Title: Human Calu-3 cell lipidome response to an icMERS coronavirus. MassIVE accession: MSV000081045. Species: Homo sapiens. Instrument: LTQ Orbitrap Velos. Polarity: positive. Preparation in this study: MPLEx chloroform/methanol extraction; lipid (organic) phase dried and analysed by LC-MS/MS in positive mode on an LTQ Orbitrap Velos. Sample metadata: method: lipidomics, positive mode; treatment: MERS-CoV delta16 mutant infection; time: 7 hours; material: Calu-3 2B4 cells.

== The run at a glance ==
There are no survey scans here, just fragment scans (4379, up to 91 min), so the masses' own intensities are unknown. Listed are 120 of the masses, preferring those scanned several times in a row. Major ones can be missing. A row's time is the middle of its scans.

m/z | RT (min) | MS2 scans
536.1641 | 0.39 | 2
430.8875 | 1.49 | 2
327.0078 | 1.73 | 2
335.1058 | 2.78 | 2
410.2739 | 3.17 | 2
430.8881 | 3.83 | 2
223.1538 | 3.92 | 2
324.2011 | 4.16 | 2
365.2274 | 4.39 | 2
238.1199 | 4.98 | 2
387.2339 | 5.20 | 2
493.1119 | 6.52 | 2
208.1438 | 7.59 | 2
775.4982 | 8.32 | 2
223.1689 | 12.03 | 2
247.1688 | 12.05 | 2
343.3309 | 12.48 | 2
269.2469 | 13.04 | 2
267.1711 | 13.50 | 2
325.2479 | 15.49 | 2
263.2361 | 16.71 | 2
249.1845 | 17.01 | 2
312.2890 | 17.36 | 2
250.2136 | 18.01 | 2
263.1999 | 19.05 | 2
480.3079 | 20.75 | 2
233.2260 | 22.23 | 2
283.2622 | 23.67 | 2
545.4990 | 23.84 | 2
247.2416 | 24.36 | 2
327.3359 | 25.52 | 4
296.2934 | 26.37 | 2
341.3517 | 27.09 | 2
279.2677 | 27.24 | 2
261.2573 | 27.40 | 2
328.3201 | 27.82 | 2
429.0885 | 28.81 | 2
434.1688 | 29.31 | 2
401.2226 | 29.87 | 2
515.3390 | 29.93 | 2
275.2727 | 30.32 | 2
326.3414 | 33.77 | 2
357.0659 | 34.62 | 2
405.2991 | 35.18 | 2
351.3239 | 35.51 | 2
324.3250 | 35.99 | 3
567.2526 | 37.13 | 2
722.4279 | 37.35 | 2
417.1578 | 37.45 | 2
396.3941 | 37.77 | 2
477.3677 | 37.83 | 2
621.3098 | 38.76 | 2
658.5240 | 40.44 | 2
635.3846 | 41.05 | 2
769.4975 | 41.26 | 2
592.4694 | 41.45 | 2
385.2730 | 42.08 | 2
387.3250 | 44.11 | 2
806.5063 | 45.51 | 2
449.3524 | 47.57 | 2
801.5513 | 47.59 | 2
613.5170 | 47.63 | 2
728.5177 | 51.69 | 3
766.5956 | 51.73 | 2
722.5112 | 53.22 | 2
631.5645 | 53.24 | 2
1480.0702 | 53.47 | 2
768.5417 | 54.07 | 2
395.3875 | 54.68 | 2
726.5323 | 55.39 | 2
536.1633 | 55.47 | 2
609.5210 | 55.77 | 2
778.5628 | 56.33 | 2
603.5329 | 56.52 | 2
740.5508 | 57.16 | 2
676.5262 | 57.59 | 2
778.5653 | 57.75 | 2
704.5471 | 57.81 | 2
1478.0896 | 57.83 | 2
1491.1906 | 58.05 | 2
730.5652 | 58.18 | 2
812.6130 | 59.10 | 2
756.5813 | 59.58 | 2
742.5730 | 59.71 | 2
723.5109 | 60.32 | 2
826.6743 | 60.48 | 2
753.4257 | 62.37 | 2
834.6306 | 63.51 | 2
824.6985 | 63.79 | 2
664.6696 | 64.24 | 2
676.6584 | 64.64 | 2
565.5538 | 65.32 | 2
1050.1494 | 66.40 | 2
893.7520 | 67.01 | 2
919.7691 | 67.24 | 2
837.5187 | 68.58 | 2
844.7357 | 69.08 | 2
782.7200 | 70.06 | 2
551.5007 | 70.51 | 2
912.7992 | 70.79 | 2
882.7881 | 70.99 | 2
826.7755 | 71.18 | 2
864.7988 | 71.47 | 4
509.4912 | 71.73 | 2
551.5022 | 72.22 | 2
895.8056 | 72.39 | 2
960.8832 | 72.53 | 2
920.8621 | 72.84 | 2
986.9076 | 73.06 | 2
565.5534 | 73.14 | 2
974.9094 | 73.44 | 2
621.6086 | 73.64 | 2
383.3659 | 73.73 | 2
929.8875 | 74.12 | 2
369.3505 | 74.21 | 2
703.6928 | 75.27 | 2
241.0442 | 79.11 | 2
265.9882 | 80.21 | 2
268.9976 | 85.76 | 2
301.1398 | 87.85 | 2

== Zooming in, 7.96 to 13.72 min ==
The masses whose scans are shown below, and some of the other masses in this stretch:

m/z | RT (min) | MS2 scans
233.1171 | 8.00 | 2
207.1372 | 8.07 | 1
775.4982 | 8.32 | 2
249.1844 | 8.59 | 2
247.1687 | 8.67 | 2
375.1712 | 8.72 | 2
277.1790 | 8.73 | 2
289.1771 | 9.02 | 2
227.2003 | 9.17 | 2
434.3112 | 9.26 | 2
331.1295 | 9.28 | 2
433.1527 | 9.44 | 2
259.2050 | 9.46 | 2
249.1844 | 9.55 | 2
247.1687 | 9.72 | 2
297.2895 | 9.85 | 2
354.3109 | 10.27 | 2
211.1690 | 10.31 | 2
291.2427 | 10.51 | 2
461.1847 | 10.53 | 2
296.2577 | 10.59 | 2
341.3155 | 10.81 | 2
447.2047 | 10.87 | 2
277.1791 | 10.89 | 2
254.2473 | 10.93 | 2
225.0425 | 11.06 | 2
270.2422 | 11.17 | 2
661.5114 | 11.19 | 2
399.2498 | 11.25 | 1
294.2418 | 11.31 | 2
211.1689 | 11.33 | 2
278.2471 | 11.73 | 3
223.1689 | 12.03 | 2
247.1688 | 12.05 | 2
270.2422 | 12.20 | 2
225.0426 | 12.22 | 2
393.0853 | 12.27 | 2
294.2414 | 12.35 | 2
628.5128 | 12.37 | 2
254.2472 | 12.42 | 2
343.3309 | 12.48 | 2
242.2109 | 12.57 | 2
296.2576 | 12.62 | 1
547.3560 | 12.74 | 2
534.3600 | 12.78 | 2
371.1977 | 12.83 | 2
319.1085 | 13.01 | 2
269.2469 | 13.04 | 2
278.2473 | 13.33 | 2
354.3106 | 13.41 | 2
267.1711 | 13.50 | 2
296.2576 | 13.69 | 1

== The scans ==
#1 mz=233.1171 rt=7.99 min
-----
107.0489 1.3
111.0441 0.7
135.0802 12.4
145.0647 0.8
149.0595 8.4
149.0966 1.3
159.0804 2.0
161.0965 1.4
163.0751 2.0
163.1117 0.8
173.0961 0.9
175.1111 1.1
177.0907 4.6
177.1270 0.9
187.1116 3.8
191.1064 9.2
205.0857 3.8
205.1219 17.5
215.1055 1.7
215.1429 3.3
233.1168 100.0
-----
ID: The ion is C14H17O3+.
Peak assignments: 107.0489 C7H7O+ (C7H10O2 lost); 111.0441 C6H7O2+ (C8H10O lost); 135.0802 C9H11O+ (C5H6O2 lost); 145.0647 C10H9O+ (C4H8O2 lost); 149.0595 C9H9O2+ (C5H8O lost); 149.0966 C10H13O+ (C4H4O2 lost); 159.0804 C11H11O+ (C3H6O2 lost); 161.0965 C11H13O+ (C3H4O2 lost); 163.0751 C10H11O2+ (C4H6O lost); 163.1117 C11H15O+ (C3H2O2 lost); 173.0961 C12H13O+ (C2H4O2 lost); 175.1111 C12H15O+ (C2H2O2 lost); 177.0907 C11H13O2+ (C3H4O lost); 177.1270 C12H17O+ (C2O2 lost); 187.1116 C13H15O+ (CH2O2 lost); 191.1064 C12H15O2+ (C2H2O lost); 205.0857 C12H13O3+ (C2H4 lost); 205.1219 C13H17O2+ (CO lost); 215.1055 C14H15O2+ (H2O lost); 233.1168 precursor

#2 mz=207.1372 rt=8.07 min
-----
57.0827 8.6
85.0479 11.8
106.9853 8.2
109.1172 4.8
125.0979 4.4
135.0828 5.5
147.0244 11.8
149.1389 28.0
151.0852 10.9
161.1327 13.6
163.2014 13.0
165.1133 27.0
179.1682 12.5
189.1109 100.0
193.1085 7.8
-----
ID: The ion is C13H19O2+. This scan alone may not settle the call. Much of the strong signal is not assigned to this ion.

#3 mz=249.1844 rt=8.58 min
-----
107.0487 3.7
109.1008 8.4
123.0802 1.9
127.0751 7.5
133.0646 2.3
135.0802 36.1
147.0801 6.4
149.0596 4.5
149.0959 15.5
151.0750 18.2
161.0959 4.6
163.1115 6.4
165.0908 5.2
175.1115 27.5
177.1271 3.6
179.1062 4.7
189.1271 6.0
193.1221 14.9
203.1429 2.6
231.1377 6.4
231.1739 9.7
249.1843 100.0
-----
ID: The ion is C16H25O2+.
Peak assignments: 107.0487 C7H7O+ (C9H18O lost); 109.1008 C8H13+ (C8H12O2 lost); 123.0802 C8H11O+ (C8H14O lost); 127.0751 C7H11O2+ (C9H14 lost); 133.0646 C9H9O+ (C7H16O lost); 135.0802 C9H11O+ (C7H14O lost); 147.0801 C10H11O+ (C6H14O lost); 149.0596 C9H9O2+ (C7H16 lost); 149.0959 C10H13O+ (C6H12O lost); 151.0750 C9H11O2+ (C7H14 lost); 161.0959 C11H13O+ (C5H12O lost); 163.1115 C11H15O+ (C5H10O lost); 165.0908 C10H13O2+ (C6H12 lost); 175.1115 C12H15O+ (C4H10O lost); 177.1271 C12H17O+ (C4H8O lost); 179.1062 C11H15O2+ (C5H10 lost); 189.1271 C13H17O+ (C3H8O lost); 193.1221 C12H17O2+ (C4H8 lost); 203.1429 C14H19O+ (C2H6O lost); 231.1739 C16H23O+ (H2O lost); 249.1843 precursor

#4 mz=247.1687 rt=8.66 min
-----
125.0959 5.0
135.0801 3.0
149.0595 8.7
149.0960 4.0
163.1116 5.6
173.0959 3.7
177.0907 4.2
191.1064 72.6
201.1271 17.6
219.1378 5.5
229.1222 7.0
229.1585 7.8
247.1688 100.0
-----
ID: The ion is C16H23O2+.
Peak assignments: 125.0959 C8H13O+ (C8H10O lost); 135.0801 C9H11O+ (C7H12O lost); 149.0595 C9H9O2+ (C7H14 lost); 149.0960 C10H13O+ (C6H10O lost); 163.1116 C11H15O+ (C5H8O lost); 173.0959 C12H13O+ (C4H10O lost); 177.0907 C11H13O2+ (C5H10 lost); 191.1064 C12H15O2+ (C4H8 lost); 201.1271 C14H17O+ (C2H6O lost); 219.1378 C14H19O2+ (C2H4 lost); 229.1585 C16H21O+ (H2O lost); 247.1688 precursor

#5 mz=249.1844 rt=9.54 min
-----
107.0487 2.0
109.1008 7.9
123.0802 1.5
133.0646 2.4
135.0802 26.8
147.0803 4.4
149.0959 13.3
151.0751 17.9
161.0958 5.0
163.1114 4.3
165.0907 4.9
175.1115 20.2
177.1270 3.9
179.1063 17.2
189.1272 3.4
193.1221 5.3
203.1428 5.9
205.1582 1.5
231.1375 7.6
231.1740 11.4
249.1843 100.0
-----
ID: The ion is C16H25O2+.
Peak assignments: 107.0487 C7H7O+ (C9H18O lost); 109.1008 C8H13+ (C8H12O2 lost); 123.0802 C8H11O+ (C8H14O lost); 133.0646 C9H9O+ (C7H16O lost); 135.0802 C9H11O+ (C7H14O lost); 147.0803 C10H11O+ (C6H14O lost); 149.0959 C10H13O+ (C6H12O lost); 151.0751 C9H11O2+ (C7H14 lost); 161.0958 C11H13O+ (C5H12O lost); 163.1114 C11H15O+ (C5H10O lost); 165.0907 C10H13O2+ (C6H12 lost); 175.1115 C12H15O+ (C4H10O lost); 177.1270 C12H17O+ (C4H8O lost); 179.1063 C11H15O2+ (C5H10 lost); 189.1272 C13H17O+ (C3H8O lost); 193.1221 C12H17O2+ (C4H8 lost); 203.1428 C14H19O+ (C2H6O lost); 205.1582 C14H21O+ (C2H4O lost); 231.1740 C16H23O+ (H2O lost); 249.1843 precursor

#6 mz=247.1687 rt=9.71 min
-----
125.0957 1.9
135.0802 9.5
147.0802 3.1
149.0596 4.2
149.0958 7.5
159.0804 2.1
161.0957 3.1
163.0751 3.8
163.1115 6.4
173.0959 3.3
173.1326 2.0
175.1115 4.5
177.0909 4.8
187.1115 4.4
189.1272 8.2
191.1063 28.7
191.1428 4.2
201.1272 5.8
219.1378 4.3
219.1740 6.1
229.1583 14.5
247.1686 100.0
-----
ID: The ion is C16H23O2+.
Peak assignments: 125.0957 C8H13O+ (C8H10O lost); 135.0802 C9H11O+ (C7H12O lost); 147.0802 C10H11O+ (C6H12O lost); 149.0596 C9H9O2+ (C7H14 lost); 149.0958 C10H13O+ (C6H10O lost); 159.0804 C11H11O+ (C5H12O lost); 161.0957 C11H13O+ (C5H10O lost); 163.0751 C10H11O2+ (C6H12 lost); 163.1115 C11H15O+ (C5H8O lost); 173.0959 C12H13O+ (C4H10O lost); 173.1326 C13H17+ (C3H6O2 lost); 175.1115 C12H15O+ (C4H8O lost); 177.0909 C11H13O2+ (C5H10 lost); 187.1115 C13H15O+ (C3H8O lost); 189.1272 C13H17O+ (C3H6O lost); 191.1063 C12H15O2+ (C4H8 lost); 191.1428 C13H19O+ (C3H4O lost); 201.1272 C14H17O+ (C2H6O lost); 219.1378 C14H19O2+ (C2H4 lost); 219.1740 C15H23O+ (CO lost); 229.1583 C16H21O+ (H2O lost); 247.1686 precursor

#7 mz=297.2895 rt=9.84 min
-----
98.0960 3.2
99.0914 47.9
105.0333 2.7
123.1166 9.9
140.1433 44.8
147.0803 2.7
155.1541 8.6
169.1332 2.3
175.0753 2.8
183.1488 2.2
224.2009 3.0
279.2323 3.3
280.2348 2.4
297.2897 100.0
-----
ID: C18H37N2O+; most likely C18H36N2O as [M+H]+. No structure assigned.
Peak assignments: 98.0960 C6H12N+ (C12H25NO lost); 99.0914 C5H11N2+ (C13H26O lost); 123.1166 C9H15+ (C9H22N2O lost); 140.1433 C9H18N+ (C9H19NO lost); 155.1541 C9H19N2+ (C9H18O lost); 169.1332 C9H17N2O+ (C9H20 lost); 183.1488 C10H19N2O+ (C8H18 lost); 224.2009 C14H26NO+ (C4H11N lost); 297.2897 precursor
Possible structures for C18H36N2O [M+H]+ (probability): N-(2,2,6,6-tetramethylpiperidin-4-yl)nonanamide, CCCCCCCCC(=O)NC1CC(C)(C)NC(C)(C)C1, p=0.16; CC1(C)CC(OC2CC(C)(C)NC(C)(C)C2)CC(C)(C)N1, p=0.14; CC1(C)CCCC(C)(C)N1N1C(C)(C)CC(O)CC1(C)C, p=0.10; something else, p=0.60

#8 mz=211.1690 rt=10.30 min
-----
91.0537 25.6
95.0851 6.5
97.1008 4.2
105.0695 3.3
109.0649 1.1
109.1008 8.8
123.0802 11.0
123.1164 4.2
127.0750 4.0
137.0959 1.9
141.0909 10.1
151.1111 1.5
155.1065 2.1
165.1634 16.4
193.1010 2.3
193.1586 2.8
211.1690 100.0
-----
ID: C13H23O2+; most likely C13H22O2 as [M+H]+. No structure assigned.
Peak assignments: 91.0537 C7H7+; 95.0851 C7H11+ (C6H12O2 lost); 97.1008 C7H13+ (C6H10O2 lost); 105.0695 C8H9+; 109.0649 C7H9O+ (C6H14O lost); 109.1008 C8H13+ (C5H10O2 lost); 123.0802 C8H11O+ (C5H12O lost); 123.1164 C9H15+ (C4H8O2 lost); 127.0750 C7H11O2+ (C6H12 lost); 137.0959 C9H13O+ (C4H10O lost); 141.0909 C8H13O2+ (C5H10 lost); 151.1111 C10H15O+ (C3H8O lost); 155.1065 C9H15O2+ (C4H8 lost); 165.1634 C12H21+ (CH2O2 lost); 193.1586 C13H21O+ (H2O lost); 211.1690 precursor
Possible structures for C13H22O2 [M+H]+ (probability): 2-heptyl-3,4-dimethyl-2H-furan-5-one, CCCCCCCC1OC(=O)C(C)=C1C, p=0.18; 5-methyl-3-(5-methylheptyl)furan-2(5H)-one, CCC(C)CCCCC1=CC(C)OC1=O, p=0.07; something else, p=0.75

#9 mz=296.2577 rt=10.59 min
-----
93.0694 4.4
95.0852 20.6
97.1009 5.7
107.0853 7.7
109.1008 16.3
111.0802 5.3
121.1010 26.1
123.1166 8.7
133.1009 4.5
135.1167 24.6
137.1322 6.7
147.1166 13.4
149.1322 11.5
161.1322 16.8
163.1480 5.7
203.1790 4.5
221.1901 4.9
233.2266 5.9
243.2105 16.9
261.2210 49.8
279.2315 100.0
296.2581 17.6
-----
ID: The ion is C18H34NO2+.
Peak assignments: 93.0694 C7H9+; 95.0852 C7H11+; 97.1009 C7H13+ (C11H21NO2 lost); 107.0853 C8H11+ (C10H23NO2 lost); 109.1008 C8H13+ (C10H21NO2 lost); 111.0802 C7H11O+ (C11H23NO lost); 121.1010 C9H13+ (C9H21NO2 lost); 123.1166 C9H15+ (C9H19NO2 lost); 133.1009 C10H13+; 135.1167 C10H15+ (C8H19NO2 lost); 137.1322 C10H17+ (C8H17NO2 lost); 147.1166 C11H15+; 149.1322 C11H17+ (C7H17NO2 lost); 161.1322 C12H17+; 163.1480 C12H19+ (C6H15NO2 lost); 203.1790 C15H23+; 221.1901 C15H25O+ (C3H9NO lost); 233.2266 C17H29+ (CH5NO2 lost); 243.2105 C18H27+ (2 H2O + NH3 lost); 261.2210 C18H29O+ (H2O + NH3 lost); 279.2315 C18H31O2+ (NH3 lost); 296.2581 precursor

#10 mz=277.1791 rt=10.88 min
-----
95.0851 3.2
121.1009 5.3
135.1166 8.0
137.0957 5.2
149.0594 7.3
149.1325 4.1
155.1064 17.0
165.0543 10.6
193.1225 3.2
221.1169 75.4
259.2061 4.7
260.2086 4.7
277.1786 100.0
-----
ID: The ion is C17H25O3+.
Peak assignments: 95.0851 C7H11+ (C10H14O3 lost); 121.1009 C9H13+ (C8H12O3 lost); 135.1166 C10H15+ (C7H10O3 lost); 137.0957 C9H13O+ (C8H12O2 lost); 149.0594 C9H9O2+ (C8H16O lost); 149.1325 C11H17+ (C6H8O3 lost); 155.1064 C9H15O2+ (C8H10O lost); 165.0543 C9H9O3+ (C8H16 lost); 193.1225 C12H17O2+ (C5H8O lost); 221.1169 C13H17O3+ (C4H8 lost); 277.1786 precursor

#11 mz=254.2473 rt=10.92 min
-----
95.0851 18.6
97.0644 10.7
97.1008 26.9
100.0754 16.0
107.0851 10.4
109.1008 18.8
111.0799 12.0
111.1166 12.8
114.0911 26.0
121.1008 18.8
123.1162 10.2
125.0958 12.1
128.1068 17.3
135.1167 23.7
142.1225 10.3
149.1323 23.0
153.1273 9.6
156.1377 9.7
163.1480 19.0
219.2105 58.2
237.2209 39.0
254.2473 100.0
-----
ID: C16H32NO+; most likely C16H31NO as [M+H]+. No structure assigned. Class: Fatty Acyls.
Peak assignments: 95.0851 C7H11+ (C9H21NO lost); 97.0644 C6H9O+ (C10H23N lost); 97.1008 C7H13+ (C9H19NO lost); 100.0754 C5H10NO+ (C11H22 lost); 107.0851 C8H11+; 109.1008 C8H13+ (C8H19NO lost); 111.0799 C7H11O+ (C9H21N lost); 111.1166 C8H15+ (C8H17NO lost); 114.0911 C6H12NO+ (C10H20 lost); 121.1008 C9H13+; 123.1162 C9H15+ (C7H17NO lost); 125.0958 C8H13O+ (C8H19N lost); 128.1068 C7H14NO+ (C9H18 lost); 135.1167 C10H15+; 142.1225 C8H16NO+ (C8H16 lost); 153.1273 C10H17O+ (C6H15N lost); 156.1377 C9H18NO+ (C7H14 lost); 219.2105 C16H27+ (H2O + NH3 lost); 237.2209 C16H29O+ (NH3 lost); 254.2473 precursor

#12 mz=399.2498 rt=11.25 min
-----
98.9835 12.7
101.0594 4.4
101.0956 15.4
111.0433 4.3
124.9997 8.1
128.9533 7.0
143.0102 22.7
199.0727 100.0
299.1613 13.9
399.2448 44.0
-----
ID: [M+H]+ of C18H39O7P, probably Tri(butoxyethyl)phosphate, CCCCOCCOP(=O)(OCCOCCCC)OCCOCCCC. Class: Organic phosphoric acids and derivatives.
Peak assignments: 98.9835 H4O4P+; 101.0594 C5H9O2+; 101.0956 C6H13O+ (*CCOCCCC); 111.0433 C6H7O2+; 124.9997 C2H6O4P+; 143.0102 C2H8O5P+; 199.0727 C6H16O5P+; 299.1613 C12H28O6P+ (*OP(=O)(OCCOCCCC)OCCOCCCC)
Possible structures for C18H39O7P [M+H]+ (probability): Tri(butoxyethyl)phosphate, CCCCOCCOP(=O)(OCCOCCCC)OCCOCCCC, p=0.89; something else, p=0.11

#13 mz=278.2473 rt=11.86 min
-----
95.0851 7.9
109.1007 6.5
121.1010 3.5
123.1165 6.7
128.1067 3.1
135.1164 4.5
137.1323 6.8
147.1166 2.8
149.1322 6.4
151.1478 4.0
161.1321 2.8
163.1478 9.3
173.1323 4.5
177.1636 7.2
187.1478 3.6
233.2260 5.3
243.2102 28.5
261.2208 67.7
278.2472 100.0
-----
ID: The ion is C18H32NO+.
Peak assignments: 95.0851 C7H11+ (C11H21NO lost); 109.1007 C8H13+ (C10H19NO lost); 121.1010 C9H13+ (C9H19NO lost); 123.1165 C9H15+ (C9H17NO lost); 128.1067 C7H14NO+ (C11H18 lost); 135.1164 C10H15+ (C8H17NO lost); 137.1323 C10H17+ (C8H15NO lost); 147.1166 C11H15+ (C7H17NO lost); 149.1322 C11H17+ (C7H15NO lost); 151.1478 C11H19+ (C7H13NO lost); 161.1321 C12H17+ (C6H15NO lost); 163.1478 C12H19+ (C6H13NO lost); 177.1636 C13H21+ (C5H11NO lost); 233.2260 C17H29+ (CH3NO lost); 243.2102 C18H27+ (H2O + NH3 lost); 261.2208 C18H29O+ (NH3 lost); 278.2472 precursor

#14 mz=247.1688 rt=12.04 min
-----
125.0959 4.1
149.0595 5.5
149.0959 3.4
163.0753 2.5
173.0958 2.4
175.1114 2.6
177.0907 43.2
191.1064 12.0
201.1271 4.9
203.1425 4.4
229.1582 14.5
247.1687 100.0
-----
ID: The ion is C16H23O2+.
Peak assignments: 125.0959 C8H13O+ (C8H10O lost); 149.0595 C9H9O2+ (C7H14 lost); 149.0959 C10H13O+ (C6H10O lost); 163.0753 C10H11O2+ (C6H12 lost); 173.0958 C12H13O+ (C4H10O lost); 175.1114 C12H15O+ (C4H8O lost); 177.0907 C11H13O2+ (C5H10 lost); 191.1064 C12H15O2+ (C4H8 lost); 201.1271 C14H17O+ (C2H6O lost); 203.1425 C14H19O+ (C2H4O lost); 229.1582 C16H21O+ (H2O lost); 247.1687 precursor

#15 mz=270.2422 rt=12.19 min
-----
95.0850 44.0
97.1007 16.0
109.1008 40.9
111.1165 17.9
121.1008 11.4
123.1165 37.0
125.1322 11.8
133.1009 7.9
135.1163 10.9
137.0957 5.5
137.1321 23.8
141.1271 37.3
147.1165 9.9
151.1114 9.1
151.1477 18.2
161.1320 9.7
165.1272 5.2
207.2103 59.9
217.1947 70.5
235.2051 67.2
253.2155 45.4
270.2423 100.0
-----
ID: The ion is C16H32NO2+.
Peak assignments: 95.0850 C7H11+ (C9H21NO2 lost); 97.1007 C7H13+ (C9H19NO2 lost); 109.1008 C8H13+ (C8H19NO2 lost); 111.1165 C8H15+ (C8H17NO2 lost); 121.1008 C9H13+; 123.1165 C9H15+ (C7H17NO2 lost); 125.1322 C9H17+ (C7H15NO2 lost); 133.1009 C10H13+; 135.1163 C10H15+; 137.0957 C9H13O+; 137.1321 C10H17+ (C6H15NO2 lost); 141.1271 C9H17O+ (C7H15NO lost); 147.1165 C11H15+; 151.1477 C11H19+ (C5H13NO2 lost); 207.2103 C15H27+ (CH5NO2 lost); 217.1947 C16H25+ (2 H2O + NH3 lost); 235.2051 C16H27O+ (H2O + NH3 lost); 253.2155 C16H29O2+ (NH3 lost); 270.2423 precursor

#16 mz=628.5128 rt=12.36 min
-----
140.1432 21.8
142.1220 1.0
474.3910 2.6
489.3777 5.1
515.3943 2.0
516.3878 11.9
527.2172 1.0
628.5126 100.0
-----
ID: Formula only (level 4): ion C36H70NO7+; adduct uncertain.
Peak assignments: 140.1432 C9H18N+; 142.1220 C8H16NO+; 489.3777 C27H53O7+ (C9H17N lost); 515.3943 C29H55O7+ (C7H15N lost); 516.3878 C28H54NO7+ (C8H16 lost); 628.5126 precursor

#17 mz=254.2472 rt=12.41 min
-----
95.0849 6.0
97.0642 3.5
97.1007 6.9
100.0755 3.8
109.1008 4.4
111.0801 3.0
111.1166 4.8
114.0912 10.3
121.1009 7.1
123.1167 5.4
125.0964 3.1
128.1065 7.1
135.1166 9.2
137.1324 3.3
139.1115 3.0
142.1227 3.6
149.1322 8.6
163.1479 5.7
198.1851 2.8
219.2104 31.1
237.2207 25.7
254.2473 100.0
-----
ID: C16H32NO+; most likely C16H31NO as [M+H]+. No structure assigned.
Peak assignments: 95.0849 C7H11+ (C9H21NO lost); 97.0642 C6H9O+ (C10H23N lost); 97.1007 C7H13+ (C9H19NO lost); 100.0755 C5H10NO+ (C11H22 lost); 109.1008 C8H13+ (C8H19NO lost); 111.0801 C7H11O+ (C9H21N lost); 111.1166 C8H15+ (C8H17NO lost); 114.0912 C6H12NO+ (C10H20 lost); 121.1009 C9H13+; 123.1167 C9H15+ (C7H17NO lost); 125.0964 C8H13O+ (C8H19N lost); 128.1065 C7H14NO+ (C9H18 lost); 135.1166 C10H15+; 137.1324 C10H17+ (C6H15NO lost); 139.1115 C9H15O+ (C7H17N lost); 142.1227 C8H16NO+ (C8H16 lost); 198.1851 C12H24NO+ (C4H8 lost); 219.2104 C16H27+ (H2O + NH3 lost); 237.2207 C16H29O+ (NH3 lost); 254.2473 precursor

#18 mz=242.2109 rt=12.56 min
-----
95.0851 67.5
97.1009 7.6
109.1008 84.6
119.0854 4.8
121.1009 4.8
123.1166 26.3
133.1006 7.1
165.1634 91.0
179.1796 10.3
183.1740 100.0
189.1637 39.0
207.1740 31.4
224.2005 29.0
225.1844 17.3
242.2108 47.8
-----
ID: C14H28NO2+; most likely C14H27NO2 as [M+H]+. No structure assigned.
Peak assignments: 95.0851 C7H11+ (C7H17NO2 lost); 97.1009 C7H13+ (C7H15NO2 lost); 109.1008 C8H13+ (C6H15NO2 lost); 119.0854 C9H11+; 121.1009 C9H13+; 123.1166 C9H15+ (C5H13NO2 lost); 133.1006 C10H13+; 165.1634 C12H21+ (C2H7NO2 lost); 179.1796 C13H23+ (CH5NO2 lost); 183.1740 C12H23O+ (C2H5NO lost); 189.1637 C14H21+ (2 H2O + NH3 lost); 207.1740 C14H23O+ (H2O + NH3 lost); 224.2005 C14H26NO+ (H2O lost); 225.1844 C14H25O2+ (NH3 lost); 242.2108 precursor

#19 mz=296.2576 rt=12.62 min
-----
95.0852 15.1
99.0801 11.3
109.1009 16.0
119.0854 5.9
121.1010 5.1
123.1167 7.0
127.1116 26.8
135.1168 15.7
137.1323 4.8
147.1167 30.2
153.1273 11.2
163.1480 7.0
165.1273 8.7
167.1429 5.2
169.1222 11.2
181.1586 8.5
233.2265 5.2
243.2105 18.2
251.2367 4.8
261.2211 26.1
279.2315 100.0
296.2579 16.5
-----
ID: The ion is C18H34NO2+.
Peak assignments: 95.0852 C7H11+; 99.0801 C6H11O+ (C12H23NO lost); 109.1009 C8H13+ (C10H21NO2 lost); 119.0854 C9H11+; 121.1010 C9H13+ (C9H21NO2 lost); 123.1167 C9H15+ (C9H19NO2 lost); 127.1116 C8H15O+ (C10H19NO lost); 135.1168 C10H15+ (C8H19NO2 lost); 137.1323 C10H17+ (C8H17NO2 lost); 147.1167 C11H15+; 153.1273 C10H17O+ (C8H17NO lost); 163.1480 C12H19+ (C6H15NO2 lost); 165.1273 C11H17O+ (C7H17NO lost); 167.1429 C11H19O+ (C7H15NO lost); 169.1222 C10H17O2+ (C8H17N lost); 181.1586 C12H21O+ (C6H13NO lost); 233.2265 C17H29+ (CH5NO2 lost); 243.2105 C18H27+ (2 H2O + NH3 lost); 251.2367 C17H31O+ (CH3NO lost); 261.2211 C18H29O+ (H2O + NH3 lost); 279.2315 C18H31O2+ (NH3 lost); 296.2579 precursor

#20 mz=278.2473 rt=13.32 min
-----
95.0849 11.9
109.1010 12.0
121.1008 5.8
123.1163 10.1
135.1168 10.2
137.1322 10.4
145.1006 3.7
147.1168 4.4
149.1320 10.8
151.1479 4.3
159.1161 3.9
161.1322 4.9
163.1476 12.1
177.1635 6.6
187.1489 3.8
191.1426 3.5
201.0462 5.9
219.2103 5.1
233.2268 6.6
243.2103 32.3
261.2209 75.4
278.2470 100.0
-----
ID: The ion is C18H32NO+.
Peak assignments: 95.0849 C7H11+ (C11H21NO lost); 109.1010 C8H13+ (C10H19NO lost); 121.1008 C9H13+ (C9H19NO lost); 123.1163 C9H15+ (C9H17NO lost); 135.1168 C10H15+ (C8H17NO lost); 137.1322 C10H17+ (C8H15NO lost); 145.1006 C11H13+; 147.1168 C11H15+ (C7H17NO lost); 149.1320 C11H17+ (C7H15NO lost); 151.1479 C11H19+ (C7H13NO lost); 161.1322 C12H17+ (C6H15NO lost); 163.1476 C12H19+ (C6H13NO lost); 177.1635 C13H21+ (C5H11NO lost); 191.1426 C13H19O+ (C5H13N lost); 219.2103 C16H27+ (C2H5NO lost); 233.2268 C17H29+ (CH3NO lost); 243.2103 C18H27+ (H2O + NH3 lost); 261.2209 C18H29O+ (NH3 lost); 278.2470 precursor

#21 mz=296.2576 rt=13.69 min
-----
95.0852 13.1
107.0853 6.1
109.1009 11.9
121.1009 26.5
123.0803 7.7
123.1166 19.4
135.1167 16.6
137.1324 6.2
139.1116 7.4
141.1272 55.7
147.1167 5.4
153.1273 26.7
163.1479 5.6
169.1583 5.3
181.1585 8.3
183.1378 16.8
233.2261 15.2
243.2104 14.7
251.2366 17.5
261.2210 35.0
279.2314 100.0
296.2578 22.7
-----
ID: The ion is C18H34NO2+.
Peak assignments: 95.0852 C7H11+; 107.0853 C8H11+ (C10H23NO2 lost); 109.1009 C8H13+ (C10H21NO2 lost); 121.1009 C9H13+ (C9H21NO2 lost); 123.0803 C8H11O+ (C10H23NO lost); 123.1166 C9H15+ (C9H19NO2 lost); 135.1167 C10H15+ (C8H19NO2 lost); 137.1324 C10H17+ (C8H17NO2 lost); 139.1116 C9H15O+ (C9H19NO lost); 141.1272 C9H17O+ (C9H17NO lost); 147.1167 C11H15+; 153.1273 C10H17O+ (C8H17NO lost); 163.1479 C12H19+ (C6H15NO2 lost); 169.1583 C11H21O+ (C7H13NO lost); 181.1585 C12H21O+ (C6H13NO lost); 183.1378 C11H19O2+ (C7H15N lost); 233.2261 C17H29+ (CH5NO2 lost); 243.2104 C18H27+ (2 H2O + NH3 lost); 251.2366 C17H31O+ (CH3NO lost); 261.2210 C18H29O+ (H2O + NH3 lost); 279.2314 C18H31O2+ (NH3 lost); 296.2578 precursor

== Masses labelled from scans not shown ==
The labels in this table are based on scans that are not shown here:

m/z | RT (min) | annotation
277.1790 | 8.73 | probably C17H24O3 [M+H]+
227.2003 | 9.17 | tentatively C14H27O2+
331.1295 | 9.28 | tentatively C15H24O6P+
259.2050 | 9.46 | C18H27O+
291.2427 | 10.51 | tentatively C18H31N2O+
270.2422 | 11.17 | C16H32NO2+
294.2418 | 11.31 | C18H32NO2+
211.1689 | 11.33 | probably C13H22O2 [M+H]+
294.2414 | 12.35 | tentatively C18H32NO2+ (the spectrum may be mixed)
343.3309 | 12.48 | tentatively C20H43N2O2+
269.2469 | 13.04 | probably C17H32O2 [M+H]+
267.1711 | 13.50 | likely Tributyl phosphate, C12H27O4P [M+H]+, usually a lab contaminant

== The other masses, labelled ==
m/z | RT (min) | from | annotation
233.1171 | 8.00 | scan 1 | C14H17O3+
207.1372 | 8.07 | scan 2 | probably C13H19O2+ (the spectrum may be mixed)
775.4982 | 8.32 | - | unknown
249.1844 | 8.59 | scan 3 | C16H25O2+
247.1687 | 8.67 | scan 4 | C16H23O2+
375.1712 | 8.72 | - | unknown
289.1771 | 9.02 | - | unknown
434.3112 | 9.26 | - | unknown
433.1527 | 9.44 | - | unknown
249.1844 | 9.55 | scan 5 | C16H25O2+
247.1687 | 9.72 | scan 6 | C16H23O2+
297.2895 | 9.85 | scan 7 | probably C18H36N2O [M+H]+
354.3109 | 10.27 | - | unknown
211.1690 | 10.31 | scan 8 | probably C13H22O2 [M+H]+
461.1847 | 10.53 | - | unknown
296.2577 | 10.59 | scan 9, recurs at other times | C18H34NO2+ (perhaps background, or a peak's tail)
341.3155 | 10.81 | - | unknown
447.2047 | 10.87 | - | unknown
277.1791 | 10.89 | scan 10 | C17H25O3+
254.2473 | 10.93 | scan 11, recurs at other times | probably C16H31NO [M+H]+ (perhaps background, or a peak's tail)
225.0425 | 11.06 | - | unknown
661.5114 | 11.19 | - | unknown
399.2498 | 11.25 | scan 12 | likely Tri(butoxyethyl)phosphate, C18H39O7P [M+H]+, usually a lab contaminant
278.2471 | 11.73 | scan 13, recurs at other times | C18H32NO+ (perhaps background, or a peak's tail)
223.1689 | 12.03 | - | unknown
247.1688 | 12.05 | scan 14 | C16H23O2+
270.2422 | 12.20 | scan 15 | C16H32NO2+
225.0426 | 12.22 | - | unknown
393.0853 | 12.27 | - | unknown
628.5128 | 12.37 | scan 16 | C36H70NO7+
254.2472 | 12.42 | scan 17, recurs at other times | probably C16H31NO [M+H]+ (perhaps background, or a peak's tail)
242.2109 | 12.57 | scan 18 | probably C14H27NO2 [M+H]+
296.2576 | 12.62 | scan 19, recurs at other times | C18H34NO2+ (perhaps background, or a peak's tail)
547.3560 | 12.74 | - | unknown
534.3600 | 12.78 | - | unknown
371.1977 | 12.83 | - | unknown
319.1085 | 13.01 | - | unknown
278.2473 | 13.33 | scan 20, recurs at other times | C18H32NO+ (perhaps background, or a peak's tail)
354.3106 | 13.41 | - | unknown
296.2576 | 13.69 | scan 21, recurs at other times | C18H34NO2+ (perhaps background, or a peak's tail)